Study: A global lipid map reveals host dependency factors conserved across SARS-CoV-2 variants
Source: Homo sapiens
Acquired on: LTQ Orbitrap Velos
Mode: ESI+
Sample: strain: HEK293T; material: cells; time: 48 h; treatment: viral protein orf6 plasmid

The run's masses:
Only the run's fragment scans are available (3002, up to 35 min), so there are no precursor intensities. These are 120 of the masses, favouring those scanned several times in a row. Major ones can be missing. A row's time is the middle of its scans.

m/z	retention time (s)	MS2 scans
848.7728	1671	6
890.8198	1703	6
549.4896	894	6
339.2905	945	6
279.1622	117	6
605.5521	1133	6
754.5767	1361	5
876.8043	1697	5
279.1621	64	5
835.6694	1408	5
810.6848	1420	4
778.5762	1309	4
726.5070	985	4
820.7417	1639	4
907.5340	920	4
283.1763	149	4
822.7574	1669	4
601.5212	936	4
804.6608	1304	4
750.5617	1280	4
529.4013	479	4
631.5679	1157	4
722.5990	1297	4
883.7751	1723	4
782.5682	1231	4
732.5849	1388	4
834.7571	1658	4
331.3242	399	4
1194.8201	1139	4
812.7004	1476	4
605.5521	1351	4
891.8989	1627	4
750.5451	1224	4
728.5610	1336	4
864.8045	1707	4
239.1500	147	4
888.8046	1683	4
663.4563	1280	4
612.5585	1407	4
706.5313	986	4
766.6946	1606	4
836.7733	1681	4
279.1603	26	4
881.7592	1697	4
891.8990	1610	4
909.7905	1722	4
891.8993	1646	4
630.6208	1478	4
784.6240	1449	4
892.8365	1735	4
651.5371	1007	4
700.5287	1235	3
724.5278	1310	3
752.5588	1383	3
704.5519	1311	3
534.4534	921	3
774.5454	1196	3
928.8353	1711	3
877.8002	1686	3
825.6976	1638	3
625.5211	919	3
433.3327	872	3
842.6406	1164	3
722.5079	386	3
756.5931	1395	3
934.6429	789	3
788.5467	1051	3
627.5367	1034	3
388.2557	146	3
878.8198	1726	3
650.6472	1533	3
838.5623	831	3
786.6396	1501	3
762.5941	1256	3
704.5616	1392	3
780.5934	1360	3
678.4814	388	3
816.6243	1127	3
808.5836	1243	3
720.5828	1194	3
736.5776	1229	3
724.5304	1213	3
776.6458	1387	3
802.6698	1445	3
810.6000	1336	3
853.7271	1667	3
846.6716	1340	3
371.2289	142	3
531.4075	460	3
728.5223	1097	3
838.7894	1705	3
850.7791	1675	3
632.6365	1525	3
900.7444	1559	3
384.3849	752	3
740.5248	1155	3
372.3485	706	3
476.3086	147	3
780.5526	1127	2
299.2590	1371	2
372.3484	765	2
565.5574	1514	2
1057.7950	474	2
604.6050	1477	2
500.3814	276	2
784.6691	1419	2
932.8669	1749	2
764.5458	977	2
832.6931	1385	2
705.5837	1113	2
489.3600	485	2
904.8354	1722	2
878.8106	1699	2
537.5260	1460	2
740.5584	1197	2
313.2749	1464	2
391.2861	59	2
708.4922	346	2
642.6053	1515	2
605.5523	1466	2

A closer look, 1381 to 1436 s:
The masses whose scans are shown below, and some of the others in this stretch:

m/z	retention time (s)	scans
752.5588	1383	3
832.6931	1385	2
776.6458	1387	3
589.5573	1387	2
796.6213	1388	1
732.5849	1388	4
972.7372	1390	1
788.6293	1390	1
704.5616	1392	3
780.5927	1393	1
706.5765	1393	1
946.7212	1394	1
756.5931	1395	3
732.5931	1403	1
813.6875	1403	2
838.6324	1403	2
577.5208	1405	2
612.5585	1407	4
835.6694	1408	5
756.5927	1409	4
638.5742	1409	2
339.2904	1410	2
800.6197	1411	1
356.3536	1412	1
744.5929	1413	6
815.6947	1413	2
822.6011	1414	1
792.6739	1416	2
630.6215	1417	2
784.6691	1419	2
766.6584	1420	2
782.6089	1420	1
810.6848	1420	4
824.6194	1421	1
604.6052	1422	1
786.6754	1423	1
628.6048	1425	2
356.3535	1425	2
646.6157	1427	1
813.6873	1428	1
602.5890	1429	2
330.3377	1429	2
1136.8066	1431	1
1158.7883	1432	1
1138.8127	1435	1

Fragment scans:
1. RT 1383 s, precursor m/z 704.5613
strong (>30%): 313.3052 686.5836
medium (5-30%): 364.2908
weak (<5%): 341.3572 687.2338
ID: Tentative composition C39H79NO7P+. This scan alone may not settle the call. Much of the strong signal is not assigned to this ion.

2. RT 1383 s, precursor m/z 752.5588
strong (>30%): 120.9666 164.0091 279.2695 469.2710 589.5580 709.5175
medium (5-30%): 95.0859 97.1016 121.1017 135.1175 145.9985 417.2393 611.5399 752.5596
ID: Likely formula C41H80NO7P ([M+Na]+, ion C41H80NNaO7P+). This scan alone may not settle the call.
Peak assignments:
  95.0859 C7H11+
  97.1016 C7H13+
  121.1017 C9H13+
  135.1175 C10H15+
  145.9985 C2H6NNaO3P+
  164.0091 C2H8NNaO4P+
  279.2695 C19H35O+
  417.2393 C19H39NaO6P+
  469.2710 C23H43NaO6P+
  589.5580 C39H73O3+ (C2H7NNaO4P lost)
  611.5399 C39H72NaO3+ (C2H8NO4P lost)
  709.5175 C39H75NaO7P+ (C2H5N lost)
  752.5596 precursor

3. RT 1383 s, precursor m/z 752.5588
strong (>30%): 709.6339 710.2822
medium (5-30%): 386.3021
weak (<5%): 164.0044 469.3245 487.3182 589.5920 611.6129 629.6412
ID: Tentative composition C41H80NNaO7P+. This scan alone may not settle the call. Much of the strong signal is not assigned to this ion.

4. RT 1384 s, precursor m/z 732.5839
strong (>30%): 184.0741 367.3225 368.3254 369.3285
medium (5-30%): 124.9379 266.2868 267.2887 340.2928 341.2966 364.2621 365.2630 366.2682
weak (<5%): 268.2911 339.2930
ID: Tentative composition C41H81NO7P+. The selected precursor is its M+2 isotope peak.

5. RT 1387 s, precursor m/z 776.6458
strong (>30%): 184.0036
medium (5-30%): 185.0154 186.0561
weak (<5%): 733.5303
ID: Tentative composition C44H89NO7P+. The selected precursor is its M+2 isotope peak.

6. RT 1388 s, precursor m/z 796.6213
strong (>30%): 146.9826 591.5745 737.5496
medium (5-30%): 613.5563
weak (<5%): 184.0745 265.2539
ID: Tentative composition C44H88NNaO7P+.
Peak assignments:
  146.9826 C2H5NaO4P+
  591.5745 C39H75O3+
  737.5496 C41H79NaO7P+ (C3H9N lost)

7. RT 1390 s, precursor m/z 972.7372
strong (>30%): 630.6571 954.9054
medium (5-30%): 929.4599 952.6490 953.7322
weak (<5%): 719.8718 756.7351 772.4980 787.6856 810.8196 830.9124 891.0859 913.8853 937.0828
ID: Tentative composition C54H102NO13+. This scan alone may not settle the call. Much of the strong signal is not assigned to this ion.

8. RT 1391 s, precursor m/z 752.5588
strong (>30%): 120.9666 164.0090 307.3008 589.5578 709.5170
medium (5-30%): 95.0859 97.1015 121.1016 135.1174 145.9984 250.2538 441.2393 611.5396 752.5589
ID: Likely formula C41H80NO7P ([M+Na]+, ion C41H80NNaO7P+). Class: Glycerophospholipids. This scan alone may not settle the call.
Peak assignments:
  95.0859 C7H11+
  97.1015 C7H13+
  121.1016 C9H13+
  135.1174 C10H15+
  145.9984 C2H6NNaO3P+
  164.0090 C2H8NNaO4P+
  250.2538 C17H32N+
  307.3008 C21H39O+
  441.2393 C21H39NaO6P+
  589.5578 C39H73O3+ (C2H7NNaO4P lost)
  611.5396 C39H72NaO3+ (C2H8NO4P lost)
  709.5170 C39H75NaO7P+ (C2H5N lost)
  752.5589 precursor

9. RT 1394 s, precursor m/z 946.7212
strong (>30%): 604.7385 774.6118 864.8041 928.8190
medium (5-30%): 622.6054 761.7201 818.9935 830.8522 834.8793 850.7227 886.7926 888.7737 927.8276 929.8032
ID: Tentative composition C52H100NO13+. This scan alone may not settle the call.

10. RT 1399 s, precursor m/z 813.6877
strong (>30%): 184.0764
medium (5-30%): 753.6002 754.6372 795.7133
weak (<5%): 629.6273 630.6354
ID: Likely the lipid SM 42:2;O2 (C47H93N2O6P, [M+H]+).
Peak assignments:
  184.0764 C12H10NO+

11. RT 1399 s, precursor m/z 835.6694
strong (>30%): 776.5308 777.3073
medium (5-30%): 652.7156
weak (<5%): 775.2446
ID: Elutes with scan 10, and together they fit one molecule, C47H93N2O6P, as [M+H]+ there and [M+Na]+ here. The ion is then C47H93N2NaO6P+.

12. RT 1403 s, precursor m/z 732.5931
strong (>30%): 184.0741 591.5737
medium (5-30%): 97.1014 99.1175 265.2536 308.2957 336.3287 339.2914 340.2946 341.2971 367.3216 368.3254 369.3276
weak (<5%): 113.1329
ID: Tentative composition C41H83NO7P+.
Peak assignments:
  97.1014 C7H13+
  99.1175 C7H15+
  113.1329 C8H17+
  184.0741 C5H15NO4P+
  265.2536 C18H33O+
  308.2957 C20H38NO+
  339.2914 C21H39O3+
  367.3216 C23H43O3+
  591.5737 C39H75O3+ (C2H8NO4P lost)

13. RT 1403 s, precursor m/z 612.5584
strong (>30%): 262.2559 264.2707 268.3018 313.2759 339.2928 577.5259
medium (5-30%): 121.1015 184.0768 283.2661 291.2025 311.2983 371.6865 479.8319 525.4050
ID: Ion formula C37H74NO5+; adduct and structure open. This scan alone may not settle the call.

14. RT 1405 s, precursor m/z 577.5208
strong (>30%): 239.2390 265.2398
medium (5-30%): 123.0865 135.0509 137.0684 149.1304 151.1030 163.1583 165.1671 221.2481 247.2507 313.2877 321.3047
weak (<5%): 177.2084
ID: Tentative composition C37H69O4+. Much of the strong signal is not assigned to this ion.

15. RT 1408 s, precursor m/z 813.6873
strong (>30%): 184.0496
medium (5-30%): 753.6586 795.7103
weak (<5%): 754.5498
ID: Likely the lipid SM 42:2;O2 (C47H93N2O6P, [M+H]+). This scan alone may not settle the call.

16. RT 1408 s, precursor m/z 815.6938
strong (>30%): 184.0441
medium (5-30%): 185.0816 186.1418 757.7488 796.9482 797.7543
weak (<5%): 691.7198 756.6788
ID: A weak lead: SM 42:2;O2, C47H93N2O6P, [M+H]+. The selected precursor is its M+2 isotope peak.

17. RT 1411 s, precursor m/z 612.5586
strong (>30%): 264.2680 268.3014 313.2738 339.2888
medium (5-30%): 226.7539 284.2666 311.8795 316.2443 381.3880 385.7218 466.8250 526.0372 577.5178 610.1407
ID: Ion formula C37H74NO5+; adduct and structure open.

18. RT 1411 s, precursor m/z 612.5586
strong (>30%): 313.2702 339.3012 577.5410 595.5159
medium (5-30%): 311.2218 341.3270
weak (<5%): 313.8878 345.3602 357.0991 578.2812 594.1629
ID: Tentative composition C37H74NO5+.

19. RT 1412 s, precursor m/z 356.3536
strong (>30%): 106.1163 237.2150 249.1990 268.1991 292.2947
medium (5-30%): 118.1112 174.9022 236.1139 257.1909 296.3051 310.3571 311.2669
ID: Tentative composition C22H46NO2+.

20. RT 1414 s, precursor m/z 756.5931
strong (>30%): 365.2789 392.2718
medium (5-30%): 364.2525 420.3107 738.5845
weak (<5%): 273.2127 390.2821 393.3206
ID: Tentative composition C43H83NO7P+. This scan alone may not settle the call.
Peak assignments:
  738.5845 C43H81NO6P+ (H2O lost)

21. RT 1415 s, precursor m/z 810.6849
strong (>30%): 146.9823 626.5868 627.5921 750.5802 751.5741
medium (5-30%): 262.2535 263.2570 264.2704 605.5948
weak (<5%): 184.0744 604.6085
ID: Tentative composition C48H92NO8+.

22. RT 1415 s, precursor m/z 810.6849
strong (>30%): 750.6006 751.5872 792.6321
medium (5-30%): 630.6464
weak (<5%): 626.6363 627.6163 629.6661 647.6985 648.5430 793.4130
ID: Tentative composition C48H92NO8+. This scan alone may not settle the call. Much of the strong signal is not assigned to this ion.

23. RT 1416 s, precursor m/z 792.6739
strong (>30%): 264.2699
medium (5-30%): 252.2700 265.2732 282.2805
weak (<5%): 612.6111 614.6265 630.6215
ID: Likely the lipid HexCer 42:2;O2 (C48H91NO8, [M+H-H2O]+).
Peak assignments:
  252.2700 C17H34N+
  264.2699 C18H34N+
  282.2805 C18H36NO+

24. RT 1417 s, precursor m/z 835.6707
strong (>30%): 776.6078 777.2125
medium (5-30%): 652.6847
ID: This mass peaks at the same time as that of scan 10, and together they fit one molecule, C47H93N2O6P, as [M+H]+ there and [M+Na]+ here. Likely the lipid SM 42:2;O2 (C47H93N2O6P, [M+Na]+). This scan alone may not settle the call.

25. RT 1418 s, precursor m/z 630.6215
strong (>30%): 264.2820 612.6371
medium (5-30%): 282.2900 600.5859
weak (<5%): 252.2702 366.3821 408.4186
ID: A weak lead: Cer 42:2;O2, C42H81NO3, [M+H-H2O]+. This scan alone may not settle the call.
Peak assignments:
  600.5859 C41H76O2+•

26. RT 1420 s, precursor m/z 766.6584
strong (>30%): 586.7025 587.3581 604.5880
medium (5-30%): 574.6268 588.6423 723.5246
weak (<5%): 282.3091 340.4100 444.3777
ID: Ion formula C46H88NO7+; adduct and structure open. This scan alone may not settle the call. Much of the strong signal is not assigned to this ion.

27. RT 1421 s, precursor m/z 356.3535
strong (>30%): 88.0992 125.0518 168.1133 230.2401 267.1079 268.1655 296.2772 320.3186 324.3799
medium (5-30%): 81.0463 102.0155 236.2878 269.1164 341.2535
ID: Tentative composition C22H46NO2+. Much of the strong signal is not assigned to this ion.

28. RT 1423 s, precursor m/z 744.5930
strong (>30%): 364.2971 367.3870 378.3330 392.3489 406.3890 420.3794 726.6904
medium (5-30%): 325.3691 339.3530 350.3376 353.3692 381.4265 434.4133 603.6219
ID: Tentative composition C42H83NO7P+. This scan alone may not settle the call.

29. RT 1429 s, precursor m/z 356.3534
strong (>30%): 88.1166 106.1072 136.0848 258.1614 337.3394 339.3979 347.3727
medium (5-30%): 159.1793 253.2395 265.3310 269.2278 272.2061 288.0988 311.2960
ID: Tentative composition C22H46NO2+. Much of the strong signal is not assigned to this ion.

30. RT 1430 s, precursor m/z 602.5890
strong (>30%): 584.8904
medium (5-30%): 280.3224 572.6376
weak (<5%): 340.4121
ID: Ion formula C40H76NO2+; adduct and structure open. This scan alone may not settle the call. Much of the strong signal is not assigned to this ion.

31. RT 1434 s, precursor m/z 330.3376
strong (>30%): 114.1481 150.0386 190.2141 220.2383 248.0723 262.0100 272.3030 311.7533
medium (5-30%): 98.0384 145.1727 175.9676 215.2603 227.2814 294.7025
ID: Tentative composition C20H44NO2+. Much of the strong signal is not assigned to this ion.

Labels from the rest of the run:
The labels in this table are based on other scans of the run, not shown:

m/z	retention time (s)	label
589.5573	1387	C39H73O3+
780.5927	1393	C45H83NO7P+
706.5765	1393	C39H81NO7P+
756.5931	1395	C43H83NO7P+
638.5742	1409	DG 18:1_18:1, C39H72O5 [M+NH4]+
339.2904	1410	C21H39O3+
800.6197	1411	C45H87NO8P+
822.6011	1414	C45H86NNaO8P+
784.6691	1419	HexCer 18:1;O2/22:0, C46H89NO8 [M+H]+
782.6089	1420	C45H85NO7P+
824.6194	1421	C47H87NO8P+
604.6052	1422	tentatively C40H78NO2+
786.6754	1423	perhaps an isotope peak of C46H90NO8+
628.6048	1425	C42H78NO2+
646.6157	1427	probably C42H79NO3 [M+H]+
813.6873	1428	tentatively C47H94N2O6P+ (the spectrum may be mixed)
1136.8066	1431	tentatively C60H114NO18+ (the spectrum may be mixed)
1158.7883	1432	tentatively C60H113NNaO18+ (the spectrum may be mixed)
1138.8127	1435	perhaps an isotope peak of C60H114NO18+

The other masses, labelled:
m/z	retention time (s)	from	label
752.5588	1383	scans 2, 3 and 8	probably C41H80NO7P [M+Na]+
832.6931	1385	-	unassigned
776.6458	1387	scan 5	perhaps an isotope peak of C44H89NO7P+
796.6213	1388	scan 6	tentatively C44H88NNaO7P+
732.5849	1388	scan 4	perhaps an isotope peak of C41H81NO7P+
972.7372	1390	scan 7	tentatively C54H102NO13+ (the spectrum may be mixed)
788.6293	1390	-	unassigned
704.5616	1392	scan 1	tentatively C39H79NO7P+ (the spectrum may be mixed)
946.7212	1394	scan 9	tentatively C52H100NO13+
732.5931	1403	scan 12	tentatively C41H83NO7P+
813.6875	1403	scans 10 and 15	likely SM 42:2;O2, C47H93N2O6P [M+H]+
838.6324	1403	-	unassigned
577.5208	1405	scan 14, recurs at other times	tentatively C37H69O4+ (the spectrum may be mixed) (perhaps background, or a peak's tail)
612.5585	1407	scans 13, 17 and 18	probably C37H74NO5+
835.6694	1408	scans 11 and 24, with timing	probably [M+Na]+ of the molecule that gives 813.6875 (likely SM 42:2;O2)
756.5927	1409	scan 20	tentatively C43H83NO7P+
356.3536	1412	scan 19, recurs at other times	tentatively C22H46NO2+ (perhaps background, or a peak's tail)
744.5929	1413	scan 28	tentatively C42H83NO7P+
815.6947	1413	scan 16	perhaps an isotope peak of C47H94N2O6P+
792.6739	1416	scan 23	likely HexCer 42:2;O2, C48H91NO8 [M+H-H2O]+
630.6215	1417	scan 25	tentatively Cer 42:2;O2, C42H81NO3 [M+H-H2O]+
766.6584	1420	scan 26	probably C46H88NO7+ (the spectrum may be mixed)
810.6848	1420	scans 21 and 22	tentatively C48H92NO8+
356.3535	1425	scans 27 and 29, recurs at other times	tentatively C22H46NO2+ (the spectrum may be mixed) (perhaps background, or a peak's tail)
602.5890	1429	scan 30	probably C40H76NO2+ (the spectrum may be mixed)
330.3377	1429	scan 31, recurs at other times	tentatively C20H44NO2+ (the spectrum may be mixed) (perhaps background, or a peak's tail)

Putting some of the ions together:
- At 1403 s, 2 masses probably come from one molecule, likely SM 42:2;O2 (C47H93N2O6P): 813.6875 [M+H]+ and 835.6694 [M+Na]+.